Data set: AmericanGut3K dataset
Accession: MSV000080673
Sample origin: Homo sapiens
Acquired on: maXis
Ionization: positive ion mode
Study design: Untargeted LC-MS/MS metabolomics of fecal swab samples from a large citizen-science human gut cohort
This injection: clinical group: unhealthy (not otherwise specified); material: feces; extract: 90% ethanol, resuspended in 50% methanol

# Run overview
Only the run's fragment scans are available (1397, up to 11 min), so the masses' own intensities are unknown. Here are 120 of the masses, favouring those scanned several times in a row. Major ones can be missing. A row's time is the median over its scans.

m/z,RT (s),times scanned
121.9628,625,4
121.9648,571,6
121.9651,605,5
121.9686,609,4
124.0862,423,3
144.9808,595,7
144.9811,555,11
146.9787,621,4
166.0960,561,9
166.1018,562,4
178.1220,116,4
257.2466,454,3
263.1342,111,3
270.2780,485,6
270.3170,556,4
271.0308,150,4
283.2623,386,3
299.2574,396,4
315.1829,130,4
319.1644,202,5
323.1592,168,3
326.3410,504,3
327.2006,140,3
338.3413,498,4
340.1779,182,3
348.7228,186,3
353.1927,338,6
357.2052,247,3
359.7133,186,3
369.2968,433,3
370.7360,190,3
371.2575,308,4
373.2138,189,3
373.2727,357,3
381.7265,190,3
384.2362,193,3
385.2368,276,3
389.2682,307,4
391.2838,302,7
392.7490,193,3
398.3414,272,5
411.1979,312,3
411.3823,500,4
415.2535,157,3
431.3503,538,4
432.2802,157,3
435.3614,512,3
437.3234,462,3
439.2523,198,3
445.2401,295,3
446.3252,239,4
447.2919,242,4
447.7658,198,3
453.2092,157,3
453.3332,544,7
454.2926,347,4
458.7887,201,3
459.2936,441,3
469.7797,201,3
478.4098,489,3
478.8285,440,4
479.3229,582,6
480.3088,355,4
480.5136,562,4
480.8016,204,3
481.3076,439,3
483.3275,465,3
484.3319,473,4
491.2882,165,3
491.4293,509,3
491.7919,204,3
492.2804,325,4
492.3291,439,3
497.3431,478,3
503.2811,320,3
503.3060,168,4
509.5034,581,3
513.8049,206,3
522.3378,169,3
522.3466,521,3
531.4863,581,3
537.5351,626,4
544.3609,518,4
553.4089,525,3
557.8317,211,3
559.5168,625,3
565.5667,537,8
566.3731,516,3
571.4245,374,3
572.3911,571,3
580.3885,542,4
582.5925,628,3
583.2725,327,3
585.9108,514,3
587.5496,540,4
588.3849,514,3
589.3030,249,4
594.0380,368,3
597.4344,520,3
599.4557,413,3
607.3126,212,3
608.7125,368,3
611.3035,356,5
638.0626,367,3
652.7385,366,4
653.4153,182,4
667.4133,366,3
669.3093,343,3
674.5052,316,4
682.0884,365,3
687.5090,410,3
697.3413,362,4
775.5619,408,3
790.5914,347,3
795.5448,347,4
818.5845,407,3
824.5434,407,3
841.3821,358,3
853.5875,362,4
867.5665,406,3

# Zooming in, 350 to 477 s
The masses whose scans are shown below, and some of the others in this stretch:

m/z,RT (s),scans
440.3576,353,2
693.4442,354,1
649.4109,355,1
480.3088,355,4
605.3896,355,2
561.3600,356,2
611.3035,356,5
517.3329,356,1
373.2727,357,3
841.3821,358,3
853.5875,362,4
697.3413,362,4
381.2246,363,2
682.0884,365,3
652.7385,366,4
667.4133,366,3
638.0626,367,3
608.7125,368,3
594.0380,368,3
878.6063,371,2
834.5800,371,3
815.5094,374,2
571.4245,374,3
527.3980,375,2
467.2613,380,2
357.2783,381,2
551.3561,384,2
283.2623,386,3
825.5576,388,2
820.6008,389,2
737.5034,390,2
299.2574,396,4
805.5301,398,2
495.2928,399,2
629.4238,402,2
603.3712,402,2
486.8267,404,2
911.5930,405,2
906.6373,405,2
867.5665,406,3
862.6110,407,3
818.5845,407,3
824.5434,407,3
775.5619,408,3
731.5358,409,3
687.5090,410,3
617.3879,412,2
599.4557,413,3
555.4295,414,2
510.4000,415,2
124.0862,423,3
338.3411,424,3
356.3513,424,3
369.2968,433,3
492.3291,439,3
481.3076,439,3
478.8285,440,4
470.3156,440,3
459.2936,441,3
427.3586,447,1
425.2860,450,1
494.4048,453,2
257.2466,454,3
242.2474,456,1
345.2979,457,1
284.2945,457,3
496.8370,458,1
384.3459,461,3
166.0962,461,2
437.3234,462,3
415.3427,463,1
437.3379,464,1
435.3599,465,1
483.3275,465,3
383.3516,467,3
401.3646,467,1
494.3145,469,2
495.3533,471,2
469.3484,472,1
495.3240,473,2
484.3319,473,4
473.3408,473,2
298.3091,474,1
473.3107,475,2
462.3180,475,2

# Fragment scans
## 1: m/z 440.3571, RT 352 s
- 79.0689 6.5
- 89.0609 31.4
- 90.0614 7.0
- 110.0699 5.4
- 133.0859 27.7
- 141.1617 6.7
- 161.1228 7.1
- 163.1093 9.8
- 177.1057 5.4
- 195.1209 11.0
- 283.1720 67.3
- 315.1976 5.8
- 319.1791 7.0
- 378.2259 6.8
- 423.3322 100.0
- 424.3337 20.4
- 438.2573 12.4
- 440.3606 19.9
Ion formula C22H50NO7+; adduct and structure open. This scan alone may not settle the call.

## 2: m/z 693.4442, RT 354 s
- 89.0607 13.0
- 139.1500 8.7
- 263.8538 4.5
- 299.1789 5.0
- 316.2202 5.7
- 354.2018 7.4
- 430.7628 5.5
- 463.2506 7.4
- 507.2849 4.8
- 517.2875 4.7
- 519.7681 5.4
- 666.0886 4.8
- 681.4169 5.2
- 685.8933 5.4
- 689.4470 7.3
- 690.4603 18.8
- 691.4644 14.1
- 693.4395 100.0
No confident formula. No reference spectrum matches.

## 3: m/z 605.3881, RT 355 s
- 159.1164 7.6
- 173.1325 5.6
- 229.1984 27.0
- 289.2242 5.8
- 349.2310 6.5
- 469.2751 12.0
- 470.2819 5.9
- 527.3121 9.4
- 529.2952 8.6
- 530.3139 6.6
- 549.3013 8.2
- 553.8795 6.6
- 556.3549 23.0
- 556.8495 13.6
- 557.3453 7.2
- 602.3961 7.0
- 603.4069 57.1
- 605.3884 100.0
Ion formula C29H58NaO11+; adduct and structure open. This ion alone may not settle the call.

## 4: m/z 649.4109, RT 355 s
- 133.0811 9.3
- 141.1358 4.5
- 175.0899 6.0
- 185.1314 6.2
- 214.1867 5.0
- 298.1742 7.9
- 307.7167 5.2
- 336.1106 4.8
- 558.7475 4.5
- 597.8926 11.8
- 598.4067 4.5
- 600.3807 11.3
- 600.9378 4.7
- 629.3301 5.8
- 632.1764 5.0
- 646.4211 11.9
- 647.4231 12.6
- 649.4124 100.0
Ion formula probably C31H62NaO12+. This ion alone may not settle the call.

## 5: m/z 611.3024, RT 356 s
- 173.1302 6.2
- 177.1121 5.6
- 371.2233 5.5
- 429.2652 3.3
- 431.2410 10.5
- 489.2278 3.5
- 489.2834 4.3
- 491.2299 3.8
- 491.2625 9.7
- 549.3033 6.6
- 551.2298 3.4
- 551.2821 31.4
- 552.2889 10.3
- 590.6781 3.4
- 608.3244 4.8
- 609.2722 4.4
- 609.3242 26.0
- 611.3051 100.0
Ion formula probably C29H48NaO12+. (p = 0.58).
Peak assignments:
- 177.1121 C8H17O4+
- 429.2652 C26H37O5+
- 431.2410 C23H36NaO6+
- 489.2278 C21H38NaO11+
- 549.3033 C28H46NaO9+
- 551.2821 C27H44NaO10+
- 611.3051 C29H48NaO12+ (precursor)

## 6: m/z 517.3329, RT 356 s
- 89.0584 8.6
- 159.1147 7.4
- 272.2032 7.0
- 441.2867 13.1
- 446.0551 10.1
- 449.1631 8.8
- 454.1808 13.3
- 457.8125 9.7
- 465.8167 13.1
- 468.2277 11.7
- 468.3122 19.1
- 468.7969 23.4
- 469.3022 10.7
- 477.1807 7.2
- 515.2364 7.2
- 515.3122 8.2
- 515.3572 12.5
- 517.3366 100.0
No confident formula. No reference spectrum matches.

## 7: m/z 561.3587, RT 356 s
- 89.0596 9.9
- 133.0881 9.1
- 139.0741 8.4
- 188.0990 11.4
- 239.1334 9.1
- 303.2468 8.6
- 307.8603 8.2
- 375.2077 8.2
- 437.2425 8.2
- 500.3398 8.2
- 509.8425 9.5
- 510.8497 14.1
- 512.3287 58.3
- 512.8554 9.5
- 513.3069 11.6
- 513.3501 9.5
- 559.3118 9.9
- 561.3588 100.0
Ion formula probably C27H54NaO10+. This ion alone may not settle the call.

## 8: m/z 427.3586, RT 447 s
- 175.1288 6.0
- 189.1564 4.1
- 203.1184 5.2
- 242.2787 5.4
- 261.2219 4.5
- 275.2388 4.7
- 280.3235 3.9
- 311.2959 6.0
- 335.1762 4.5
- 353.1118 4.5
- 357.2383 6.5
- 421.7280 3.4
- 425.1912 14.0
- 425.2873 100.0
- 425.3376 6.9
Ion formula C29H47O2+; adduct and structure open. This scan alone may not settle the call. Much of the strong signal is not assigned to this ion.

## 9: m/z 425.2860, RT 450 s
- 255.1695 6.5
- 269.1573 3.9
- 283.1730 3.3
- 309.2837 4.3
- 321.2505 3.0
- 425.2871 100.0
Ion formula probably C22H42NaO6+. This scan alone may not settle the call.

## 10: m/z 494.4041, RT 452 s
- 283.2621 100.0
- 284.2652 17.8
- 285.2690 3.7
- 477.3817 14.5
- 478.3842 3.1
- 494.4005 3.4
Ion formula C26H56NO7+; adduct and structure open. Much of the strong signal is not assigned to this ion.

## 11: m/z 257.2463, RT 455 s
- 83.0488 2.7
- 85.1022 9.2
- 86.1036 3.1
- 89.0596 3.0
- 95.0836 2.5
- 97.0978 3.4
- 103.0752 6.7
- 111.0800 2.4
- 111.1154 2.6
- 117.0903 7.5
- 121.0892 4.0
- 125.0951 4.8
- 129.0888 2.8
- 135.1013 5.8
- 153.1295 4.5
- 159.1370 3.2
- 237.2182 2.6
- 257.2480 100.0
Ion formula probably C16H33O2+.

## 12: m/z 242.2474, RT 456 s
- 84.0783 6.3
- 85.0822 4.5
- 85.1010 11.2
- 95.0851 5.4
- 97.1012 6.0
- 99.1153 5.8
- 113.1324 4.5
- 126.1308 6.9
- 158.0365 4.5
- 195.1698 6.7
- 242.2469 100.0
Ion formula C15H32NO+; adduct and structure open.

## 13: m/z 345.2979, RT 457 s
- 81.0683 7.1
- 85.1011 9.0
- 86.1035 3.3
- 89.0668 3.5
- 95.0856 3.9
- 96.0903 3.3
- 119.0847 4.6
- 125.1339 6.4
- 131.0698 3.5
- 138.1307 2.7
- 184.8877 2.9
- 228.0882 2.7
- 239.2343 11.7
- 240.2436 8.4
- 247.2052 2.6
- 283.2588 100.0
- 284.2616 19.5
Ion formula C20H41O4+; adduct and structure open. This scan alone may not settle the call. Much of the strong signal is not assigned to this ion.

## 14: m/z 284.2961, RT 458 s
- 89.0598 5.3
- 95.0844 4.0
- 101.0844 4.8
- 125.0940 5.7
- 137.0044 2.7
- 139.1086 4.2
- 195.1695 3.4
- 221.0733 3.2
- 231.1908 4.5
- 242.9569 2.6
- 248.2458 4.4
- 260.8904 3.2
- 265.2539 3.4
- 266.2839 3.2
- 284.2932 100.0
Ion formula probably C18H38NO+. This scan alone may not settle the call.

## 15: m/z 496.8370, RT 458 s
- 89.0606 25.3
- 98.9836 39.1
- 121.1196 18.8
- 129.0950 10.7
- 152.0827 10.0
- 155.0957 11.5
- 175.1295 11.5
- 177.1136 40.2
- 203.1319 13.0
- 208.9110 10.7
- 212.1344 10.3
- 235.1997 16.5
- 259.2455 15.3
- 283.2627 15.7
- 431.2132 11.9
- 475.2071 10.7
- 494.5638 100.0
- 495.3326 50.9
No confident formula. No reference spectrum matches.

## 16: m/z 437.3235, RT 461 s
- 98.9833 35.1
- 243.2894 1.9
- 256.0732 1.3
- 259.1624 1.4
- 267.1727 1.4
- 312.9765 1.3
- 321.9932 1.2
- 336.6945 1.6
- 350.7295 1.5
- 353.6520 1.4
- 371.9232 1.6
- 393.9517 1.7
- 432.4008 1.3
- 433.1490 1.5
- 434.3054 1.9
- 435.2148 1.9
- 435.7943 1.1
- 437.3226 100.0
Ion formula probably C24H46NaO5+. This ion alone may not settle the call. (p = 0.65)

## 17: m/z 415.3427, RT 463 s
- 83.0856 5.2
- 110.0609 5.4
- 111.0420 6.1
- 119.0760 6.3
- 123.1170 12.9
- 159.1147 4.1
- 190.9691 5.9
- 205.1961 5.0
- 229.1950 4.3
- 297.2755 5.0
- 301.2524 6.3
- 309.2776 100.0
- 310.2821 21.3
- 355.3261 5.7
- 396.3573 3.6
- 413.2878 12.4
Tentatively 2-[2-(2-hydroxyethoxy)ethoxy]ethyl (Z)-octadec-9-enoate, CCCCCCCCC=CCCCCCCCC(=O)OCCOCCOCCO or a related isomer (C24H46O5, [M+H]+). This scan alone may not settle the call. (p = 0.55).
Peak assignments:
- 83.0856 C6H11+
- 123.1170 C9H15+
- 301.2524 C21H33O+
- 309.2776 C20H37O2+

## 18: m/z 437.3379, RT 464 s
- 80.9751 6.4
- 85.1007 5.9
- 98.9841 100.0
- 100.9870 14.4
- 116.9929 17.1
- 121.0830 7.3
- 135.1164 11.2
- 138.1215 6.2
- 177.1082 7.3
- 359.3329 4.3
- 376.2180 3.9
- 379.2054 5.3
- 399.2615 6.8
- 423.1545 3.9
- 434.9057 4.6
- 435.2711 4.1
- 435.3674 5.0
Low-mass fragments fit 135.1164 C10H15+, 85.1007 C6H13+. Ranked ion formulas (unconfirmed): C23H50O5P+, score 0.10. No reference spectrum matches.

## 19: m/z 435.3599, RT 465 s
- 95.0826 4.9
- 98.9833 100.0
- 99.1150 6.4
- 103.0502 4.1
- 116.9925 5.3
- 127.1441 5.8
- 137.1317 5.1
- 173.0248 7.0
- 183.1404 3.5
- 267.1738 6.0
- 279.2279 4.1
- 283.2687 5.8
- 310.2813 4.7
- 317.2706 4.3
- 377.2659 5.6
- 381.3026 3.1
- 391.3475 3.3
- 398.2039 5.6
Ion formula C24H52O4P+; adduct and structure open. This scan alone may not settle the call. (p = 0.95).
Possible structures for C24H51O4P [M+H]+ (probability):
- Tris(2-ethylhexyl)phosphate, CCCCC(CC)COP(=O)(OCC(CC)CCCC)OCC(CC)CCCC (0.24)
- didodecyl hydrogen phosphate, CCCCCCCCCCCCOP(=O)(O)OCCCCCCCCCCCC (0.05)
- trioctyl phosphate, CCCCCCCCOP(=O)(OCCCCCCCC)OCCCCCCCC (0.03)
- not listed (0.68)
Peak assignments:
- 98.9833 H4O4P+
- 137.1317 C10H17+

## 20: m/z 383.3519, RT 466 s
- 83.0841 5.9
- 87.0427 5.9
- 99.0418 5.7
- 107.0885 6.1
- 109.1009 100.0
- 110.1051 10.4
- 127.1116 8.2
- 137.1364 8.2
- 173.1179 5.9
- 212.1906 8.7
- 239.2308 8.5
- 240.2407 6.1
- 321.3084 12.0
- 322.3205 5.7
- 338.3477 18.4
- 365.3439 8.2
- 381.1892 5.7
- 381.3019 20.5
Likely formula C24H46O3 ([M+H]+, ion C24H47O3+). (p = 0.79).
Peak assignments:
- 109.1009 C8H13+
- 127.1116 C8H15O+
- 173.1179 C9H17O3+

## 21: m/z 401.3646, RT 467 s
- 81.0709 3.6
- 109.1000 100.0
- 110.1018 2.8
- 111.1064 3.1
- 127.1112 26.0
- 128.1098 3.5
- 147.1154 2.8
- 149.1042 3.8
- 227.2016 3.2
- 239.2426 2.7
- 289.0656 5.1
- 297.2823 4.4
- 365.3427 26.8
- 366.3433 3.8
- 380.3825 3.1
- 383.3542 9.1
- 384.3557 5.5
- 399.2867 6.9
Ion formula probably C24H49O4+. This ion alone may not settle the call. (p = 0.76).
Peak assignments:
- 109.1000 C8H13+
- 127.1112 C8H15O+
- 365.3427 C24H45O2+

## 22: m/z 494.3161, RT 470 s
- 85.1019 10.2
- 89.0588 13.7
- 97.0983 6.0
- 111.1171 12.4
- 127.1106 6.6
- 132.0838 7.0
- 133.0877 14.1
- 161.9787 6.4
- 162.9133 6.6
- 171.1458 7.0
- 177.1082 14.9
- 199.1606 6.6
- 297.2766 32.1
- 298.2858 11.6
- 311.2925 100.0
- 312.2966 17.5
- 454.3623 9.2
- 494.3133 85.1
Low-mass fragments fit 111.1171 C8H15+, 89.0588 C4H9O2+, 85.1019 C6H13+. No confident formula. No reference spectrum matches.

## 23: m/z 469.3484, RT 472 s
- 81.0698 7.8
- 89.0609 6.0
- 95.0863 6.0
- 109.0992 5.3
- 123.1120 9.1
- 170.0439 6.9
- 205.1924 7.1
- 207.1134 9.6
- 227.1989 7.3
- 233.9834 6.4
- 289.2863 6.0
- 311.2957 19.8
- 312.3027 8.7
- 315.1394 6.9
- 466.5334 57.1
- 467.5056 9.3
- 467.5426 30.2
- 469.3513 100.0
Precursor loses C6H12O6 to 289.2863. Low-mass fragments fit 95.0863 C7H11+, 81.0698 C6H9+. No confident formula. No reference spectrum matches.

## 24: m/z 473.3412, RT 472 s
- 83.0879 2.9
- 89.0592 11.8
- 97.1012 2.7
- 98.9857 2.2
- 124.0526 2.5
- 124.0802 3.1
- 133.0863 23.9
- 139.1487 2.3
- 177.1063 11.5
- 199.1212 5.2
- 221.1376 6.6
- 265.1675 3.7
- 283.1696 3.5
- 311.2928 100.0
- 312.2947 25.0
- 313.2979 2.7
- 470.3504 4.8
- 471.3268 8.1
Low-mass fragments fit 133.0863 C6H13O3+, 89.0592 C4H9O2+. Commonly read as 133.0863 (polyethylene glycol unit), though other structures fit. No confident formula. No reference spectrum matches.

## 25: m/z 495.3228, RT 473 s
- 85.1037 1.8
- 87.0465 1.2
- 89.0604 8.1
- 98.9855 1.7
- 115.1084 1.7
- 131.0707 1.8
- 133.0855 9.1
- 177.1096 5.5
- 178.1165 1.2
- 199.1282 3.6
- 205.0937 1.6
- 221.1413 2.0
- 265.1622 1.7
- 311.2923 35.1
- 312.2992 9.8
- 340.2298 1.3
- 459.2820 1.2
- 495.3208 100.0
Low-mass fragments fit 131.0707 C6H11O3+, 89.0604 C4H9O2+. Commonly read as 89.0604 (polyethylene glycol unit), though other structures fit. No confident formula. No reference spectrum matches.

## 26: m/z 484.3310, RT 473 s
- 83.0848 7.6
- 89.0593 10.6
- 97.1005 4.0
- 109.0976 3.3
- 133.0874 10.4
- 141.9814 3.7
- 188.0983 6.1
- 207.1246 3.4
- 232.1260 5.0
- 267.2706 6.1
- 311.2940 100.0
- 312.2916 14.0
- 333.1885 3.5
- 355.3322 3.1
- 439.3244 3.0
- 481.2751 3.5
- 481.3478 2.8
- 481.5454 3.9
Low-mass fragments fit 89.0593 C4H9O2+, 83.0848 C6H11+. No confident formula. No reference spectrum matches.

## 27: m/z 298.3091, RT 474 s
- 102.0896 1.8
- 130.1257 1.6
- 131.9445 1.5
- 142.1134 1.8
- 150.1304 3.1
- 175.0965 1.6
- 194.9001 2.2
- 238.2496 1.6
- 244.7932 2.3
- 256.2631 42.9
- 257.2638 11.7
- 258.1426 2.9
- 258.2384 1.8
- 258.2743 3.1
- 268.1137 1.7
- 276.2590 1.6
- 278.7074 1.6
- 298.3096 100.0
Likely formula C19H39NO ([M+H]+, ion C19H40NO+). (p = 0.91). Class: Fatty Acyls. This scan alone may not settle the call.
Possible structures for C19H39NO [M+H]+ (probability):
- Hexadecanoic acid propylamide, CCCCCCCCCCCCCCCC(=O)NCCC (0.10)
- not listed (0.90)
Peak assignments:
- 256.2631 C16H34NO+
- 298.3096 C19H40NO+ (precursor)

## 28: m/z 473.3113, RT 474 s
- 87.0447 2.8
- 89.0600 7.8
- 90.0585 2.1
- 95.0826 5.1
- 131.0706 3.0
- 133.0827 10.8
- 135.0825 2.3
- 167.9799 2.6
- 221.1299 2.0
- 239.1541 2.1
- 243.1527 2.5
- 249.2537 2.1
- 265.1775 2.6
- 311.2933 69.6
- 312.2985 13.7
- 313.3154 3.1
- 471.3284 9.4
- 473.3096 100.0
Ion formula probably C25H45O8+. This scan alone may not settle the call. (p = 0.71).
Peak assignments:
- 87.0447 C4H7O2+
- 89.0600 C4H9O2+
- 131.0706 C6H11O3+
- 311.2933 C20H39O2+
- 473.3096 C25H45O8+ (precursor)

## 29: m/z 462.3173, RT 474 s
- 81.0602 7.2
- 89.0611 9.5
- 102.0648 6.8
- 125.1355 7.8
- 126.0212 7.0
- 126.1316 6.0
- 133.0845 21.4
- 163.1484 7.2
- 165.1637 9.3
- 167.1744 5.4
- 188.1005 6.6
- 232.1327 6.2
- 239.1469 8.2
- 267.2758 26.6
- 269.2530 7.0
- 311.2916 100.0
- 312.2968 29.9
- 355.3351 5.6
Low-mass fragments fit 165.1637 C12H21+, 163.1484 C12H19+. No confident formula. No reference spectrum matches.

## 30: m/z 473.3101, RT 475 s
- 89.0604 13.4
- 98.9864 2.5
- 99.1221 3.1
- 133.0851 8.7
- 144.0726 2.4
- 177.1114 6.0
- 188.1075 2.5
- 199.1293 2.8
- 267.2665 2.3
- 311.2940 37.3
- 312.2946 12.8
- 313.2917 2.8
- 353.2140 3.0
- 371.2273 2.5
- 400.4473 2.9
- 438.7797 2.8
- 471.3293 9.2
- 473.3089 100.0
Ion formula probably C25H45O8+. This scan alone may not settle the call. (p = 0.72).
Peak assignments:
- 89.0604 C4H9O2+
- 133.0851 C6H13O3+
- 177.1114 C8H17O4+
- 267.2665 C18H35O+
- 311.2940 C20H39O2+
- 353.2140 C16H33O8+
- 473.3089 C25H45O8+ (precursor)

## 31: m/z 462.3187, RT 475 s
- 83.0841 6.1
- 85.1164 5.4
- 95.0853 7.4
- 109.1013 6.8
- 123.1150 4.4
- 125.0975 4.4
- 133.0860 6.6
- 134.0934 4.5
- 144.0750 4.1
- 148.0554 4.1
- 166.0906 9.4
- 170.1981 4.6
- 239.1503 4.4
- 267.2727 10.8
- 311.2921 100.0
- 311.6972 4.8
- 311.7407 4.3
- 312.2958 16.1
Ion formula probably C27H44NO5+. This scan alone may not settle the call. (p = 0.79).
Possible structures for C27H40O5 [M+NH4]+ (probability):
- CC1CCC2(OC1)OC1CC3C4CCC5CC(O)CCC5(C)C4C(=O)C(=O)C3(C)C1C2C (0.10)
- CC1COC2(OC3CC4C5CCC6CC(O)CCC6(C)C5CC(=O)C4(C)C3C2C)C(=O)C1 (0.08)
- Nummularogenin, CC1CCC2(OC1)OC1CC3C4CCC5CC(O)C(=O)CC5(C)C4CC(=O)C3(C)C1C2C (0.05)
- Kammogenin, CC1CCC2(OC1)OC1CC3C4CC=C5CC(O)C(O)CC5(C)C4CC(=O)C3(C)C1C2C (0.05)
- not listed (0.72)
Peak assignments:
- 95.0853 C7H11+
- 109.1013 C8H13+
- 311.2921 C20H39O2+

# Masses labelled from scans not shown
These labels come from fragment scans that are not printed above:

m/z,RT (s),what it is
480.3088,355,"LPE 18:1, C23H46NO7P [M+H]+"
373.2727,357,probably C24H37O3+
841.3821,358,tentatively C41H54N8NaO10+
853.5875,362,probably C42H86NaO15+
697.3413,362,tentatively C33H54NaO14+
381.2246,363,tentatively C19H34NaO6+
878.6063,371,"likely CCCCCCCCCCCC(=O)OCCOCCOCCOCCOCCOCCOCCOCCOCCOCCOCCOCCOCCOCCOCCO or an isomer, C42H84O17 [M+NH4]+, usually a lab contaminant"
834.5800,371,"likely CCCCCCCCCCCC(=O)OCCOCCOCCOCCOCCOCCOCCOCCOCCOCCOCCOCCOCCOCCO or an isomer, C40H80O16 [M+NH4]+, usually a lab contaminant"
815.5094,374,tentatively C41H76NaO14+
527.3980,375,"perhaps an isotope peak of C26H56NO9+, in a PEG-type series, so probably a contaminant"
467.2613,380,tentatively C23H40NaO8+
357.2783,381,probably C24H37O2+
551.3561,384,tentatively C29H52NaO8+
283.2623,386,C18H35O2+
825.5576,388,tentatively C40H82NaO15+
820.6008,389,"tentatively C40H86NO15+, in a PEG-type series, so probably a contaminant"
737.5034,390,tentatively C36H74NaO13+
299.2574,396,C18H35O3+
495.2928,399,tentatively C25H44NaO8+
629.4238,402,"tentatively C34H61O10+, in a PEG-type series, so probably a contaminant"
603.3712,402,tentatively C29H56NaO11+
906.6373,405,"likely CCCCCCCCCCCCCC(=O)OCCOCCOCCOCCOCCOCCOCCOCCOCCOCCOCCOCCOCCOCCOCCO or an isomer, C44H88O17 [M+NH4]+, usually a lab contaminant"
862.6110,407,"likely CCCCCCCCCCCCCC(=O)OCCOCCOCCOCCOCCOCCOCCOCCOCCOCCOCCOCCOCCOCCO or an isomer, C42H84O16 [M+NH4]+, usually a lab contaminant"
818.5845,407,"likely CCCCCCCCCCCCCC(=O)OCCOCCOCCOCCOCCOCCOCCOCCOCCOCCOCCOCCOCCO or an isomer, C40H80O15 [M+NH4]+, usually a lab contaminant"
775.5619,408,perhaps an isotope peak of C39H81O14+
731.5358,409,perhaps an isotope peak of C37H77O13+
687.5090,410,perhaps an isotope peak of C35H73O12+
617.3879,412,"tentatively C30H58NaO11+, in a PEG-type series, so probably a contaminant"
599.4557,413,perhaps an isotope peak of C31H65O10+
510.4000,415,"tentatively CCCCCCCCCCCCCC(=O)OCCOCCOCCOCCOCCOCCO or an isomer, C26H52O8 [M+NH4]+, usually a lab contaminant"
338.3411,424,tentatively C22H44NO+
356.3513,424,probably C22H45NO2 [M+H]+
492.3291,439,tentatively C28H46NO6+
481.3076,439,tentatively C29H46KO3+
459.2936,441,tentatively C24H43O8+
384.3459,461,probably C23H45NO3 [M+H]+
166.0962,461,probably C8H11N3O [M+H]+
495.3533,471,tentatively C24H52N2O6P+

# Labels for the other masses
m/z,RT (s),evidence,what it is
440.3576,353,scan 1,probably C22H50NO7+
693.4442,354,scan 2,not assigned
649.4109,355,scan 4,tentatively C31H62NaO12+
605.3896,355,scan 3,probably C29H58NaO11+
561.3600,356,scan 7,tentatively C27H54NaO10+
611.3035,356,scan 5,tentatively C29H48NaO12+
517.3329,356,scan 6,not assigned
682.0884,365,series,"probably an ethoxylated polymer, one of a series 44.026 Da apart in neutral mass"
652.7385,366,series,"probably an ethoxylated polymer, one of a series 44.026 Da apart in neutral mass"
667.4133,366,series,"probably an ethoxylated polymer, one of a series 44.026 Da apart in neutral mass"
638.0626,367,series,"probably an ethoxylated polymer, one of a series 44.026 Da apart in neutral mass"
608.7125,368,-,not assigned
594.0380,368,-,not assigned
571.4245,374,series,"probably an ethoxylated polymer, one of a series 44.026 Da apart in neutral mass"
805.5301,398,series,"probably an ethoxylated polymer, one of a series 44.026 Da apart in neutral mass"
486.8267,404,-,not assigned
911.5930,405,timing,"probably [M+Na]+ of the molecule that gives 906.6373 (C44H88O17), usually a lab contaminant"
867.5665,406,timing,"probably [M+Na]+ of the molecule that gives 862.6110 (C42H84O16), usually a lab contaminant"
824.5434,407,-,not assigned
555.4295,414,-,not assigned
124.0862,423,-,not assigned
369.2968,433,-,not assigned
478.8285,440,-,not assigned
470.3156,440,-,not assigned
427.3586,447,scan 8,probably C29H47O2+ (the spectrum may be mixed)
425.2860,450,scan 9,tentatively C22H42NaO6+
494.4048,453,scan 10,probably C26H56NO7+ (the spectrum may be mixed)
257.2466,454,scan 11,tentatively C16H33O2+
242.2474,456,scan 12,probably C15H32NO+
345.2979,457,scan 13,probably C20H41O4+ (the spectrum may be mixed)
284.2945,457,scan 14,tentatively C18H38NO+
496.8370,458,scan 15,not assigned
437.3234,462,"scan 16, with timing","probably [M+Na]+ of the molecule that gives 415.3427 (C24H46O5), usually a lab contaminant"
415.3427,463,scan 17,"tentatively 2-[2-(2-hydroxyethoxy)ethoxy]ethyl (Z)-octadec-9-enoate or an isomer, C24H46O5 [M+H]+, usually a lab contaminant"
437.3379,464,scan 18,not assigned
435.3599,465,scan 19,probably C24H52O4P+
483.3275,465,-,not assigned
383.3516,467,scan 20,probably C24H46O3 [M+H]+
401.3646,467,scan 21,tentatively C24H49O4+
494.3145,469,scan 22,not assigned
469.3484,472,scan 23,not assigned
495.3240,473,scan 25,not assigned
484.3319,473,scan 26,not assigned
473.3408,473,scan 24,not assigned
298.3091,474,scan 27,probably C19H39NO [M+H]+
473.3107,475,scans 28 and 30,tentatively C25H45O8+
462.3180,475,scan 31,tentatively C27H44NO5+

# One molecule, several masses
- At 405 s, 2 masses probably come from one molecule, likely CCCCCCCCCCCCCC(=O)OCCOCCOCCOCCOCCOCCOCCOCCOCCOCCOCCOCCOCCOCCOCCO or an isomer (C44H88O17), usually a lab contaminant: 906.6373 [M+NH4]+ and 911.5930 [M+Na]+.
- At 407 s, 2 masses probably come from one molecule, likely CCCCCCCCCCCCCC(=O)OCCOCCOCCOCCOCCOCCOCCOCCOCCOCCOCCOCCOCCOCCO or an isomer (C42H84O16), usually a lab contaminant: 862.6110 [M+NH4]+ and 867.5665 [M+Na]+.
- At 463 s, 2 masses probably come from one molecule, tentatively 2-[2-(2-hydroxyethoxy)ethoxy]ethyl (Z)-octadec-9-enoate or an isomer (C24H46O5), usually a lab contaminant: 415.3427 [M+H]+ and 437.3234 [M+Na]+.